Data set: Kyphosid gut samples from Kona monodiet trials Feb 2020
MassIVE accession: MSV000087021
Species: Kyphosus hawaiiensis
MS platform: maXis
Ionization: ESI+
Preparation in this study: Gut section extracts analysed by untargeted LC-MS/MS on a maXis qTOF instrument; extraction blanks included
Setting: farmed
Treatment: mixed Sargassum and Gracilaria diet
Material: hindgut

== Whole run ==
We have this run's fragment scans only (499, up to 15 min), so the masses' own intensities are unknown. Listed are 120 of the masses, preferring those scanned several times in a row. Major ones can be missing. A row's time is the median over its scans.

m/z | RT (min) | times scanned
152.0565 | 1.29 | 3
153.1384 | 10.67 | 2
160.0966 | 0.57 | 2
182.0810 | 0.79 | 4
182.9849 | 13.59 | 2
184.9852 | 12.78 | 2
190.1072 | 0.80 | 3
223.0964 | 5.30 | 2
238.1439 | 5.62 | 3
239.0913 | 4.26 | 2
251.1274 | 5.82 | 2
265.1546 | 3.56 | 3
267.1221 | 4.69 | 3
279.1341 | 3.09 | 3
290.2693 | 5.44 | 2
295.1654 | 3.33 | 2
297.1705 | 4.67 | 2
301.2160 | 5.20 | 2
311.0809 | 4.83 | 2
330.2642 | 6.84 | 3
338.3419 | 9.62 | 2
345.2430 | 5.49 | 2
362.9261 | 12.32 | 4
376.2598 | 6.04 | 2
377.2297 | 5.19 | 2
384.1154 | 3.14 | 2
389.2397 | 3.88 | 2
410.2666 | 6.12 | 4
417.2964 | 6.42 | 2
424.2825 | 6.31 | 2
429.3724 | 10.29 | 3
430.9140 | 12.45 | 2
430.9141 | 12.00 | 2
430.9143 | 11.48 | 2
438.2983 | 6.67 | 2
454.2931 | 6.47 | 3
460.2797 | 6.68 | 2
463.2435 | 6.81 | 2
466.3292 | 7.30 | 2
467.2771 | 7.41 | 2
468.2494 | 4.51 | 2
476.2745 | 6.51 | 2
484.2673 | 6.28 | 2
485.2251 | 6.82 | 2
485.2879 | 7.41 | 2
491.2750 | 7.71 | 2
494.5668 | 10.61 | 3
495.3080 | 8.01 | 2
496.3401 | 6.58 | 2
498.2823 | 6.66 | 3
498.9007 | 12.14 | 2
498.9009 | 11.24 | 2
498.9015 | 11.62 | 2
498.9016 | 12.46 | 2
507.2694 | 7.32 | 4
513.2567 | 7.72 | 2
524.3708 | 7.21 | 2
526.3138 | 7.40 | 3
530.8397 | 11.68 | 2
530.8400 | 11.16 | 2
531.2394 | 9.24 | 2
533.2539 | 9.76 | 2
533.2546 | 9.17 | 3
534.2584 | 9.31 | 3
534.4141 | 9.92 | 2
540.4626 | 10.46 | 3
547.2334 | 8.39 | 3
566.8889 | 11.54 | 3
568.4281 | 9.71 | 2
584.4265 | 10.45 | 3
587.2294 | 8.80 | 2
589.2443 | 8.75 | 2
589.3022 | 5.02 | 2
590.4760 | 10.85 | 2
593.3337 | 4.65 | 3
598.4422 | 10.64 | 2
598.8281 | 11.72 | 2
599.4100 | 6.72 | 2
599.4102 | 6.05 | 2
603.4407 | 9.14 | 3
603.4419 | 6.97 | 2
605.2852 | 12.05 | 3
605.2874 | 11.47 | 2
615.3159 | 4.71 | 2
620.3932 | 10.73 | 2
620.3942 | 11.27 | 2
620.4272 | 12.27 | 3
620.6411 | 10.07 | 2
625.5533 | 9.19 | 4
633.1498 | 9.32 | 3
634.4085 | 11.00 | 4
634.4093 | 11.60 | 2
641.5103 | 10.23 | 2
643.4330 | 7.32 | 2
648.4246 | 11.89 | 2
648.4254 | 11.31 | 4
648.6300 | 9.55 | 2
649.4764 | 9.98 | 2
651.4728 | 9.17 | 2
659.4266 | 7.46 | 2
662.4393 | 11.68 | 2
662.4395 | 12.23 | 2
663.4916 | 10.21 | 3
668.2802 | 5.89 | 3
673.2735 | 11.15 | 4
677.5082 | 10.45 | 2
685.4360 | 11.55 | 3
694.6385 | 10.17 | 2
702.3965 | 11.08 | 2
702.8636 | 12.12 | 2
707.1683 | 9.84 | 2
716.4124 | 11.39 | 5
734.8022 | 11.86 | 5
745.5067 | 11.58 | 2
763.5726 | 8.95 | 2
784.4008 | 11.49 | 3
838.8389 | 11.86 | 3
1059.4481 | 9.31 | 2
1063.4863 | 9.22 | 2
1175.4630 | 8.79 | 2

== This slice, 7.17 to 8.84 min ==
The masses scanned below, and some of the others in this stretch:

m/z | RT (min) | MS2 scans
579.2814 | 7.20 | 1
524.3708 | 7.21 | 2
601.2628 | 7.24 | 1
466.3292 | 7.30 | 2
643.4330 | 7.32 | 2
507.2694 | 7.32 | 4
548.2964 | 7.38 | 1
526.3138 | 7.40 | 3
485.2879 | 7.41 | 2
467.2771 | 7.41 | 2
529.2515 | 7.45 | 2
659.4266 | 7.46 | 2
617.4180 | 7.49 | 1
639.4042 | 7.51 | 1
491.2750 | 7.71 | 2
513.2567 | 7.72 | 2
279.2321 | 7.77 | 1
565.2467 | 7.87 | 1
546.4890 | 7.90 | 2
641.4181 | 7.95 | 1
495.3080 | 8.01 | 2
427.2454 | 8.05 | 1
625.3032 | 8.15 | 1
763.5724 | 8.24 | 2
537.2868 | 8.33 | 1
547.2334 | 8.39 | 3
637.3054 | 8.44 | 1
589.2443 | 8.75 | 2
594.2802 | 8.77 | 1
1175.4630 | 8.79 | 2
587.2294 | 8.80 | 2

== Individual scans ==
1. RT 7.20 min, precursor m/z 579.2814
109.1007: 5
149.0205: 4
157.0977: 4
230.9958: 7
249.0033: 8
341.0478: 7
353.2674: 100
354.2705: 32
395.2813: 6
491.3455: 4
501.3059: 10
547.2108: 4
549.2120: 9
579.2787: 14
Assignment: Likely the lipid SQMG 16:0 (C25H48O11S, [M+Na]+). Estimated probability 0.73.
Peak assignments: 109.1007: C8H13+; 230.9958: C8H7O6S+; 395.2813: C20H43O5S+; 579.2787: precursor

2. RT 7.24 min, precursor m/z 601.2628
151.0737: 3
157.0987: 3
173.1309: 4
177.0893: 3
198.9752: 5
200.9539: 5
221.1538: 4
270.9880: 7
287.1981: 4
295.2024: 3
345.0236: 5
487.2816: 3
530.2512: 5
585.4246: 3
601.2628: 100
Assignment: Comes out with scan 1, and together they fit one molecule, C25H48O11S, as [M+Na]+ there and [M+2Na-H]+ here. Going by this scan only: Tentative composition C30H42NaO11+. Estimated probability 0.52.
Peak assignments: 151.0737: C7H12NaO2+; 177.0893: C9H14NaO2+; 221.1538: C14H21O2+; 287.1981: C17H28NaO2+; 295.2024: C19H28NaO+; 530.2512: C29H38O9+•; 601.2628: precursor
Structure candidates for C30H42O11 [M+Na]+, most likely first: C=C1C2CC(OC(C)=O)C3C4(C)C(OC(C)=O)CC(O)C(C)(C)C4C(OC(C)=O)C(OC(C)=O)C3(C2)C1OC(C)=O (29%); CC(=O)OCC12CCC(OC(C)=O)C3C(C)(CC(OC(=O)C(C)C)C4=CC(=O)OC4)C(C)CC(OC(C)=O)C31CO2 (4%); something else (67%)

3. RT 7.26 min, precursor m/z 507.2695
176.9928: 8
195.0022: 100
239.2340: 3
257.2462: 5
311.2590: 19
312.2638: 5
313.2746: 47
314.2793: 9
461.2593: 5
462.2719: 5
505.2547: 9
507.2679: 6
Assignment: Likely the lipid LPG 16:0 (C22H45O9P, [M+Na]+). Estimated probability 0.83.
Peak assignments: 176.9928: C3H7NaO5P+; 195.0022: C3H9NaO6P+; 311.2590: C19H35O3+; 313.2746: C19H37O3+; 507.2679: precursor

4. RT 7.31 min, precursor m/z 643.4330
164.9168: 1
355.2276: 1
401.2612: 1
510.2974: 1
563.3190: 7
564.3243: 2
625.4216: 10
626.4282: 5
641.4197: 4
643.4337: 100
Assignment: Ion C40H60NaO5+, likely [M+Na]+ of C40H60O5; structure open.

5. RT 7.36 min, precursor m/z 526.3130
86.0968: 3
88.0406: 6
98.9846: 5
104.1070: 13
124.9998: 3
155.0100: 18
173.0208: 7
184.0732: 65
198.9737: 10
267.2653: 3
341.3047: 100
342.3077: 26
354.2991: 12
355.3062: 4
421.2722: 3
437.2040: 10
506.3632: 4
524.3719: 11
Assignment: A weak lead: LPS 18:0, C24H48NO9P, [M+H]+. Estimated probability 0.57.
Peak assignments: 98.9846: H4O4P+; 104.1070: C5H14NO+; 155.0100: C3H8O5P+; 173.0208: C3H10O6P+; 184.0732: C5H15NO4P+; 341.3047: C21H41O3+; 354.2991: C21H40NO3+

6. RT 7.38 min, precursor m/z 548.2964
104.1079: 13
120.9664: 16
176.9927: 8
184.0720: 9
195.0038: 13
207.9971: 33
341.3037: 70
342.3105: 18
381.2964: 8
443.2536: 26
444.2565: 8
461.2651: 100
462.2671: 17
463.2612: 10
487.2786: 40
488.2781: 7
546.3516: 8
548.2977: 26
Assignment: Elutes with scan 5, and the two masses fit one molecule, C24H48NO9P, as [M+H]+ there and [M+Na]+ here. A weak lead: LPS 18:0, C24H48NO9P, [M+Na]+. Estimated probability 0.59.
Peak assignments: 104.1079: C5H14NO+; 176.9927: C3H7NaO5P+; 195.0038: C3H9NaO6P+; 207.9971: C3H8NNaO6P+; 341.3037: C21H41O3+; 381.2964: C21H42NaO4+; 487.2786: C23H45NaO7P+ loss of CH3NO2; 488.2781: C24H43NO7P+; 548.2977: precursor

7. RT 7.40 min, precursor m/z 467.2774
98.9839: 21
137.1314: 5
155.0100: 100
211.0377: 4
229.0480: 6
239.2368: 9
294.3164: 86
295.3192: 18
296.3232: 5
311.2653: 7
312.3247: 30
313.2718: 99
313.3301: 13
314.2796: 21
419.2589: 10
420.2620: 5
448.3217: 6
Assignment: The ion is C22H44O8P+. This ion alone may not settle the call.

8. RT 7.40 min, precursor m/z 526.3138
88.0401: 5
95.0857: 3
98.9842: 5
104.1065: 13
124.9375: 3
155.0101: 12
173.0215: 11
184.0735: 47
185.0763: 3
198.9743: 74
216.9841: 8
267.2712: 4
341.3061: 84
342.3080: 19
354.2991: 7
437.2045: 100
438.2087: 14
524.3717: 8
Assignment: The ion is C24H49NO9P+.

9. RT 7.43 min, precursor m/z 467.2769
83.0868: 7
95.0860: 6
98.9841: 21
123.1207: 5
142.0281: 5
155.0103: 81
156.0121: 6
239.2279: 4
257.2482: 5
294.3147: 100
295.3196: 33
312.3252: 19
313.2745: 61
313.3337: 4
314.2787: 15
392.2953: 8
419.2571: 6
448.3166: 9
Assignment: Tentative composition C22H44O8P+.

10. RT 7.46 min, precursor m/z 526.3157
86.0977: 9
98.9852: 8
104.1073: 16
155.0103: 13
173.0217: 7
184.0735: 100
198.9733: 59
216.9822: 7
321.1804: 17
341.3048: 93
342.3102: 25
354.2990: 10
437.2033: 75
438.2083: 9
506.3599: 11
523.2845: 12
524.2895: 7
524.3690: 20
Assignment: A weak lead: LPS 18:0, C24H48NO9P, [M+H]+. A better scan would help confirm this. Estimated probability 0.51.
Peak assignments: 104.1073: C5H14NO+; 155.0103: C3H8O5P+; 173.0217: C3H10O6P+; 184.0735: C5H15NO4P+; 341.3048: C21H41O3+; 354.2990: C21H40NO3+

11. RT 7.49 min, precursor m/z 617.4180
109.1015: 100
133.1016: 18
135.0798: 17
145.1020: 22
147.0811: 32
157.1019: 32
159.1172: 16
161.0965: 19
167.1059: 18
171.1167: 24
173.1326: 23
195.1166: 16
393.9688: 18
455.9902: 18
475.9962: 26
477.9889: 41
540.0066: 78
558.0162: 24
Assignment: Ion C40H57O5+, likely [M+H]+ of C40H56O5; structure open. Estimated probability 0.87. Likely class: Prenol lipids.
Peak assignments: 109.1015: C8H13+; 133.1016: C10H13+; 135.0798: C9H11O+; 145.1020: C11H13+; 147.0811: C10H11O+; 157.1019: C12H13+; 159.1172: C12H15+; 161.0965: C11H13O+; 167.1059: C10H15O2+; 171.1167: C13H15+; 173.1326: C13H17+; 195.1166: C15H15+
Structure candidates for C40H56O5 [M+H]+, most likely first: Fucoxanthinol, CC(C=C=C1C(C)(C)CC(O)CC1(C)O)=CC=CC(C)=CC=CC=C(C)C=CC=C(C)C(=O)CC12OC1(C)CC(O)CC2(C)C (30%); CC(C=CC=C(C#CC1C(C)=CC(O)CC1(C)C)CO)=CC=CC=C(C)C=CC=C(C)C(=O)CC1C(C)(C)CC(O)CC1(C)O (11%); Allenicmytiloxanthin, CC(C=C=C1C(C)(C)CC(O)CC1(C)O)=CC=CC(C)=CC=CC=C(C)C=CC=C(C)C(O)=CC(=O)C1(C)CC(O)CC1(C)C (5%); CC(C=CC=C(C)C=CC12OC1(C)CC(O)CC2(C)C)=CC=CC=C(C)C=CC=C(C=C=C1C(C)(C)CC(O)CC1(C)O)CO (4%); CC(C=CC=C(C)C=CC1C(C)(C)CC(O)CC1(C)O)=CC=CC=C(C)C=CC=C(C)C(=O)CC1(O)C(C)=CC(=O)CC1(C)C (3%); something else (47%)

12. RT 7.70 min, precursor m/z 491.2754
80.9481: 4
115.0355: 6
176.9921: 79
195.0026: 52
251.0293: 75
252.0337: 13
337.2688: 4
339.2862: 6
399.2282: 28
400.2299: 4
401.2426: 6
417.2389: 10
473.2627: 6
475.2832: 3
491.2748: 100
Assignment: A weak lead: LPG O-16:1, C22H45O8P, [M+Na]+. Estimated probability 0.70.
Peak assignments: 176.9921: C3H7NaO5P+; 195.0026: C3H9NaO6P+; 251.0293: C6H13NaO7P+; 339.2862: C19H40NaO3+; 401.2426: C19H39NaO5P+ loss of C3H6O3; 473.2627: C22H43NaO7P+ loss of H2O; 491.2748: precursor

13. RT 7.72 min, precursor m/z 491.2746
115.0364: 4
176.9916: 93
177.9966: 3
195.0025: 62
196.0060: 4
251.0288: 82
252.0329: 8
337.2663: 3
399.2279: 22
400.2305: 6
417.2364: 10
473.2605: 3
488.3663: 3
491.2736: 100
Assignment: A weak lead: LPG O-16:1, C22H45O8P, [M+Na]+. Estimated probability 0.70.
Peak assignments: 115.0364: C3H8NaO3+; 176.9916: C3H7NaO5P+; 195.0025: C3H9NaO6P+; 251.0288: C6H13NaO7P+; 417.2364: C19H39NaO6P+ loss of C3H6O2; 491.2736: precursor

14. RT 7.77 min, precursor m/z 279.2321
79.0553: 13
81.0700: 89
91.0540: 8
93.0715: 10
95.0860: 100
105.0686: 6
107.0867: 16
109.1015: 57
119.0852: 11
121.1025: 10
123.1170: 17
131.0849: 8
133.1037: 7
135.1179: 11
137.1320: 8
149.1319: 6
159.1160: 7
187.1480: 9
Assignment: Likely the lipid FA 18:3 (C18H30O2, [M+H]+). Estimated probability 0.82.
Peak assignments: 81.0700: C6H9+; 91.0540: C7H7+; 95.0860: C7H11+; 109.1015: C8H13+; 119.0852: C9H11+; 123.1170: C9H15+; 131.0849: C10H11+; 137.1320: C10H17+; 149.1319: C11H17+

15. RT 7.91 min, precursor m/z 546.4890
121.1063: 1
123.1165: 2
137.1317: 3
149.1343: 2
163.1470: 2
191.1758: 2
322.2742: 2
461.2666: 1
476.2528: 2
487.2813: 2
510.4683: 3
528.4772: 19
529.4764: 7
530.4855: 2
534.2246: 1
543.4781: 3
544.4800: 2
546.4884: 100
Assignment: Ion C35H64NO3+, likely [M+H]+ of C35H63NO3; structure open. Estimated probability 0.78.
Peak assignments: 123.1165: C9H15+; 137.1317: C10H17+; 322.2742: C20H36NO2+; 510.4683: C35H60NO+ loss of 2 H2O; 528.4772: C35H62NO2+ loss of H2O; 546.4884: precursor

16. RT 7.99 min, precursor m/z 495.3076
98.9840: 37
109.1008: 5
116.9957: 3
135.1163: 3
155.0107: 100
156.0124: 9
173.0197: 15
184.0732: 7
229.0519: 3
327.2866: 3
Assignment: Ion C24H48O8P+, likely [M+H]+ of C24H47O8P; structure open. Estimated probability 0.95. Likely class: Glycerophospholipids.
Peak assignments: 98.9840: H4O4P+; 109.1008: C8H13+; 155.0107: C3H8O5P+

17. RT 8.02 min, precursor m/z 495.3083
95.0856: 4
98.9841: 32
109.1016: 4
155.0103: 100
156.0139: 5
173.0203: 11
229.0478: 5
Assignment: Ion C24H48O8P+, likely [M+H]+ of C24H47O8P; structure open. Estimated probability 0.97. Likely class: Glycerophospholipids.
Peak assignments: 95.0856: C7H11+; 98.9841: H4O4P+; 155.0103: C3H8O5P+; 173.0203: C3H10O6P+; 229.0478: C6H14O7P+

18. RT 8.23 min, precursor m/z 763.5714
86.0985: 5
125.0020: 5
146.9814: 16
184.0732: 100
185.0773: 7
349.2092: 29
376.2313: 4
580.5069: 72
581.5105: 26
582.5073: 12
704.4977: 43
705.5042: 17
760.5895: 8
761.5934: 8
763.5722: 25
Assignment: The ion is C42H81N2NaO6P+. Estimated probability 0.92.
Peak assignments: 146.9814: C2H5NaO4P+; 704.4977: C39H72NNaO6P+ loss of C3H9N; 705.5042: C39H73NNaO6P+•; 763.5722: precursor

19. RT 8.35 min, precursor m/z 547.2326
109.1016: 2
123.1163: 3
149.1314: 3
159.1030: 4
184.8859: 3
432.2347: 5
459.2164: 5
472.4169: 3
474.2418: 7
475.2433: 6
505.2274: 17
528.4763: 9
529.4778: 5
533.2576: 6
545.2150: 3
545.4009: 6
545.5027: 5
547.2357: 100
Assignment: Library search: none. No confident formula. By mass alone: 123.1163 C9H15+, 109.1016 C8H13+.

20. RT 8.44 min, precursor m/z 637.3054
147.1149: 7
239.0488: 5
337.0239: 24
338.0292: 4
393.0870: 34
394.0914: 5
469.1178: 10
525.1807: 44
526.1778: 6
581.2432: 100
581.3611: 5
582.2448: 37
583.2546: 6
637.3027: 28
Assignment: Tentative composition C33H51O8P2+. Estimated probability 0.58.
Peak assignments: 337.0239: C11H15O8P2+; 393.0870: C15H23O8P2+; 469.1178: C21H27O8P2+; 525.1807: C25H35O8P2+; 581.2432: C29H43O8P2+ loss of C4H8; 637.3027: precursor
Structure candidates for C33H50O8P2 [M+H]+, most likely first: CC(C)(C)c1ccc(OP2(=O)OCC3(CO2)COP(=O)(Oc2ccc(C(C)(C)C)cc2C(C)(C)C)OC3)c(C(C)(C)C)c1 (47%); something else (53%)

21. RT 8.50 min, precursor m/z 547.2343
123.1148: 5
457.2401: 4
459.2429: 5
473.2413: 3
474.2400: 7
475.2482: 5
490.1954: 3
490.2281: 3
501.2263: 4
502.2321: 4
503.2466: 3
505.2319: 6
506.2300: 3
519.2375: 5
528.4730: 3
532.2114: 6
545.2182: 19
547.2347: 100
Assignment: Tentative composition C33H31N4O4+.

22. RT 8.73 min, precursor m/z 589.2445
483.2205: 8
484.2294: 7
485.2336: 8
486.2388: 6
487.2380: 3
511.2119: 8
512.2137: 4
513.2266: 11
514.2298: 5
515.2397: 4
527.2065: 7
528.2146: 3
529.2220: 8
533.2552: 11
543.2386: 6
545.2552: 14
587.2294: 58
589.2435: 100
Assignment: Tentative composition C35H33N4O5+. Estimated probability 0.58.
Peak assignments: 483.2205: C34H29NO2+•; 487.2380: C33H31N2O2+; 511.2119: C33H27N4O2+ loss of C2H6O3; 513.2266: C33H29N4O2+ loss of C2H4O3; 527.2065: C33H27N4O3+ loss of C2H6O2; 529.2220: C33H29N4O3+ loss of C2H4O2; 533.2552: C33H33N4O3+ loss of C2O2; 543.2386: C34H31N4O3+ loss of CH2O2; 545.2552: C34H33N4O3+ loss of CO2; 589.2435: precursor
Structure candidates for C35H32N4O5 [M+H]+, most likely first: C=Cc1c(C)c2cc3nc(c4c5[nH]c(cc6nc(cc1[nH]2)C(C)=C6CC)c(C)c5C(=O)C4C(=O)OC)C(C=CC(=O)O)=C3C (47%); something else (53%)

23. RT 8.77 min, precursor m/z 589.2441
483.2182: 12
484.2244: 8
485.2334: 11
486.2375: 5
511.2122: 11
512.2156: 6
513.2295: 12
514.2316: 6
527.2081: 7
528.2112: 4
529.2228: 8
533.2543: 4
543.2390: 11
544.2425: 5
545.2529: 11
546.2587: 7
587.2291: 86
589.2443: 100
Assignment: Tentative composition C35H33N4O5+.

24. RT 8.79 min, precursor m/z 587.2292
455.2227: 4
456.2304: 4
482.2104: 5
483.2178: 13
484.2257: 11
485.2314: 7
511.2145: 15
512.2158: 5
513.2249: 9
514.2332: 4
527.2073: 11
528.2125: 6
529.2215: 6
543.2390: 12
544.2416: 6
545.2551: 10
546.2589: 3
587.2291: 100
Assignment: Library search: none. No confident formula. Precursor loses CO2 to 543.2390, C2H4O2 to 527.2073.

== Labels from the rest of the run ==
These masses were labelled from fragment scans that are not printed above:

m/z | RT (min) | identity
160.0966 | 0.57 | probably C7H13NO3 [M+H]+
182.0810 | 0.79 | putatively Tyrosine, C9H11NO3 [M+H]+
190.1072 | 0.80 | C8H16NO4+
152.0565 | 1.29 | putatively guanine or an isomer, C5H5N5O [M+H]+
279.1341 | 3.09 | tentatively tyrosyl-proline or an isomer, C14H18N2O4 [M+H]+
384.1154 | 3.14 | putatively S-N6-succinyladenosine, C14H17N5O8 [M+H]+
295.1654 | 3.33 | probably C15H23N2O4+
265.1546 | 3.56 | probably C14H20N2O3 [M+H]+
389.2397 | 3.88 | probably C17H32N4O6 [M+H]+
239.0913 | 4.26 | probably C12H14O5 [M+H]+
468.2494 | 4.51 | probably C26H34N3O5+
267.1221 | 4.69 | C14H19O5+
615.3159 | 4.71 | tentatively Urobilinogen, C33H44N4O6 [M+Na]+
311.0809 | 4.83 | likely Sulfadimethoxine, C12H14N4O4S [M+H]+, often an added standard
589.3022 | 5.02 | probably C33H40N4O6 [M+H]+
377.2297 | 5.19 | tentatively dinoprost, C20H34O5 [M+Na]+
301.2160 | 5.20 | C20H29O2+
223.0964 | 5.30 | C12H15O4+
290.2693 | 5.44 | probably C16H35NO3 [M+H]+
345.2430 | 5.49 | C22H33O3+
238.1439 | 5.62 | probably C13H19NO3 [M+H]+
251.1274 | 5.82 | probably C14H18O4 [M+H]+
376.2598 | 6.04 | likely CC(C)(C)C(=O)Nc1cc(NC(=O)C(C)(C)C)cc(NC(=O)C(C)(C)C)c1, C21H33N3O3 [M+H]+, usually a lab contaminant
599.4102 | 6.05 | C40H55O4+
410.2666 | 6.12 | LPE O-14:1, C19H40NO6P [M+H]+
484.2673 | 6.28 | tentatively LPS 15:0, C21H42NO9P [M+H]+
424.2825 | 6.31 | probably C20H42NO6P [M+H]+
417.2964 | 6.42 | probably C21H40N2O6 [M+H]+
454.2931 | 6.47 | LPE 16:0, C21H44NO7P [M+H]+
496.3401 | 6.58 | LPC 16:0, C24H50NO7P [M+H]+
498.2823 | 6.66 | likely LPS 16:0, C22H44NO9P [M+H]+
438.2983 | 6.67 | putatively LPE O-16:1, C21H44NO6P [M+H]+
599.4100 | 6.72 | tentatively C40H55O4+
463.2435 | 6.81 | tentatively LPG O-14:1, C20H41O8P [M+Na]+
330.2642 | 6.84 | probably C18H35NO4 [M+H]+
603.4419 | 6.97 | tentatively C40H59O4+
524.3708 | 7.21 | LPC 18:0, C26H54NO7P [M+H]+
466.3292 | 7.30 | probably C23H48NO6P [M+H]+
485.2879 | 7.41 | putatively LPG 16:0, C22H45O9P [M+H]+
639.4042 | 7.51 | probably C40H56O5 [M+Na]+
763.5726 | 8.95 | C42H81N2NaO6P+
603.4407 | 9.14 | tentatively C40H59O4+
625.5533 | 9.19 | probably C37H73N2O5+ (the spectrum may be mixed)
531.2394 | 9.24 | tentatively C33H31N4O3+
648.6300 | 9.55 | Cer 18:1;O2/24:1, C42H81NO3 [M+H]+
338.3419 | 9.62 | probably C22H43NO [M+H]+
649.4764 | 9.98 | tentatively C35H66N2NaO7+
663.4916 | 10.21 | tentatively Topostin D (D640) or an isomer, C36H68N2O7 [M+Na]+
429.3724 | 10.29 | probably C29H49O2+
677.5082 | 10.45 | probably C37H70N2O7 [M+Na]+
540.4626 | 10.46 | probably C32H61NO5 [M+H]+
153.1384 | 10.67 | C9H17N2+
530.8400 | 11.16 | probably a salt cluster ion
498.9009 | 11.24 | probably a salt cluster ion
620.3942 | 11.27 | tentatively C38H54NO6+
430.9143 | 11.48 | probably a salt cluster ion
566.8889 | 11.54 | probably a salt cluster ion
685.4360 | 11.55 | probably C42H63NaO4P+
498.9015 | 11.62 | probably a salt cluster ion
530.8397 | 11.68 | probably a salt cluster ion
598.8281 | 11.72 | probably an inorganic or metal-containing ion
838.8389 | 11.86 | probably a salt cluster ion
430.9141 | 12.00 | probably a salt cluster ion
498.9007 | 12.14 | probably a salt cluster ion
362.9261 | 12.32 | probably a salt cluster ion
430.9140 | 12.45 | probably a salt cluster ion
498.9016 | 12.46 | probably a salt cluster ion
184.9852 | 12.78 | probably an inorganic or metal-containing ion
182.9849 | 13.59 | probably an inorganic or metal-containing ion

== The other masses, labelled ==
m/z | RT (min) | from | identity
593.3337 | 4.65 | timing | probably [M+H]+ of the molecule that gives 615.3159 (tentatively Urobilinogen)
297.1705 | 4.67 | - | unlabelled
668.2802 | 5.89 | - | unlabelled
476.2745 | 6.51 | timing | probably [M+Na]+ of the molecule that gives 454.2931 (LPE 16:0)
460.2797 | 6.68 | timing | probably [M+Na]+ of the molecule that gives 438.2983 (putatively LPE O-16:1)
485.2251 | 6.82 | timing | probably [M+2Na-H]+ of the molecule that gives 463.2435 (tentatively LPG O-14:1)
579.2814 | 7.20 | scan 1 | likely SQMG 16:0, C25H48O11S [M+Na]+
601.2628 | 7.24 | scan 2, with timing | tentatively C30H42NaO11+, though it may just be [M+2Na-H]+ of the molecule that gives 579.2814 (likely SQMG 16:0)
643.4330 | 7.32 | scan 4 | probably C40H60O5 [M+Na]+
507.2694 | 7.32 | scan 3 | likely LPG 16:0, C22H45O9P [M+Na]+
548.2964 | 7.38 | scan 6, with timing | probably [M+Na]+ of the molecule that gives 526.3138 (tentatively LPS 18:0)
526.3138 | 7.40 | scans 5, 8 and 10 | tentatively LPS 18:0, C24H48NO9P [M+H]+
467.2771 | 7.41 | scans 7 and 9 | probably C22H44O8P+
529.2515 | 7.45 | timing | probably [M+2Na-H]+ of the molecule that gives 485.2879 (putatively LPG 16:0)
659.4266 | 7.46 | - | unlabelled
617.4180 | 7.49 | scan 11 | probably C40H56O5 [M+H]+
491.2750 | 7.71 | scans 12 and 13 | tentatively LPG O-16:1, C22H45O8P [M+Na]+
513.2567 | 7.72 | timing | probably [M+2Na-H]+ of the molecule that gives 491.2750 (tentatively LPG O-16:1)
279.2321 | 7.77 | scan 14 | likely FA 18:3, C18H30O2 [M+H]+
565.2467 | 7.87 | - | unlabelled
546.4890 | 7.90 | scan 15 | probably C35H63NO3 [M+H]+
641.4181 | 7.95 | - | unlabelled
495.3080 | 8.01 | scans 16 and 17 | probably C24H47O8P [M+H]+
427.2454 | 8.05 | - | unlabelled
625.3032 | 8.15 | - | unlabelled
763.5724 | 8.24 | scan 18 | C42H81N2NaO6P+
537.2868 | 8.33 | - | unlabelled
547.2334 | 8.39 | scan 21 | tentatively C33H31N4O4+
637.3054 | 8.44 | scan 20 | tentatively C33H51O8P2+
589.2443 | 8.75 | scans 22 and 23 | tentatively C35H33N4O5+
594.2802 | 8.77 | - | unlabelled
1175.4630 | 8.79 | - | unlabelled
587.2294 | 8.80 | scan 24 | unlabelled
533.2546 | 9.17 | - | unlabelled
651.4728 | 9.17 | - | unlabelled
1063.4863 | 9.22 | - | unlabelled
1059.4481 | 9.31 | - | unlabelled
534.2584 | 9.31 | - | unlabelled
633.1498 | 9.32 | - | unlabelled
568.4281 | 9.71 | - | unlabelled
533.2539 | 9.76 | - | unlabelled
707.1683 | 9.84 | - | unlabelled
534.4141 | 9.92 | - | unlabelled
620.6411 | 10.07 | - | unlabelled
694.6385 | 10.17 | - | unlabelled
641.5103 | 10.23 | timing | probably [M+H]+ of the molecule that gives 663.4916 (tentatively Topostin D (D640) or an isomer)
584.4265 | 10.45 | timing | probably [M+2Na-H]+ of the molecule that gives 540.4626 (C32H61NO5)
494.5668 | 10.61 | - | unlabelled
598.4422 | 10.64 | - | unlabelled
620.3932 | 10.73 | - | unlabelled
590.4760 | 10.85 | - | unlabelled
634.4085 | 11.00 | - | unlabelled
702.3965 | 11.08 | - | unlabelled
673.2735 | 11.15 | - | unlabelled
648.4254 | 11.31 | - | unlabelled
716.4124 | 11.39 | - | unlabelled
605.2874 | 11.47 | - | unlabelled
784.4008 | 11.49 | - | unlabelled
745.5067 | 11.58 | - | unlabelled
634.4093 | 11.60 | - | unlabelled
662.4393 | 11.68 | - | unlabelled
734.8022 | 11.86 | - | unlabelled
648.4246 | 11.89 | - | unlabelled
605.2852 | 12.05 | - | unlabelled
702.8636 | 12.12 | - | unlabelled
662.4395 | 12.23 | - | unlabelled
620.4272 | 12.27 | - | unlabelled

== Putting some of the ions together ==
- At 4.71 min, 2 masses probably come from one molecule, tentatively Urobilinogen (C33H44N4O6): 615.3159 [M+Na]+ and 593.3337 [M+H]+.
- At 6.47 min, 2 masses probably come from one molecule, LPE 16:0 (C21H44NO7P): 454.2931 [M+H]+ and 476.2745 [M+Na]+.
- At 6.67 min, 2 masses probably come from one molecule, putatively LPE O-16:1 (C21H44NO6P): 438.2983 [M+H]+ and 460.2797 [M+Na]+.
- At 6.81 min, 2 masses probably come from one molecule, tentatively LPG O-14:1 (C20H41O8P): 463.2435 [M+Na]+ and 485.2251 [M+2Na-H]+.
- At 7.40 min, 2 masses probably come from one molecule, tentatively LPS 18:0 (C24H48NO9P): 526.3138 [M+H]+ and 548.2964 [M+Na]+.
- At 7.41 min, 2 masses probably come from one molecule, putatively LPG 16:0 (C22H45O9P): 485.2879 [M+H]+ and 529.2515 [M+2Na-H]+.
- At 7.71 min, 2 masses probably come from one molecule, tentatively LPG O-16:1 (C22H45O8P): 491.2750 [M+Na]+ and 513.2567 [M+2Na-H]+.
- At 10.21 min, 2 masses probably come from one molecule, tentatively Topostin D (D640) or an isomer (C36H68N2O7): 663.4916 [M+Na]+ and 641.5103 [M+H]+.
- At 10.46 min, 2 masses probably come from one molecule, C32H61NO5: 540.4626 [M+H]+ and 584.4265 [M+2Na-H]+.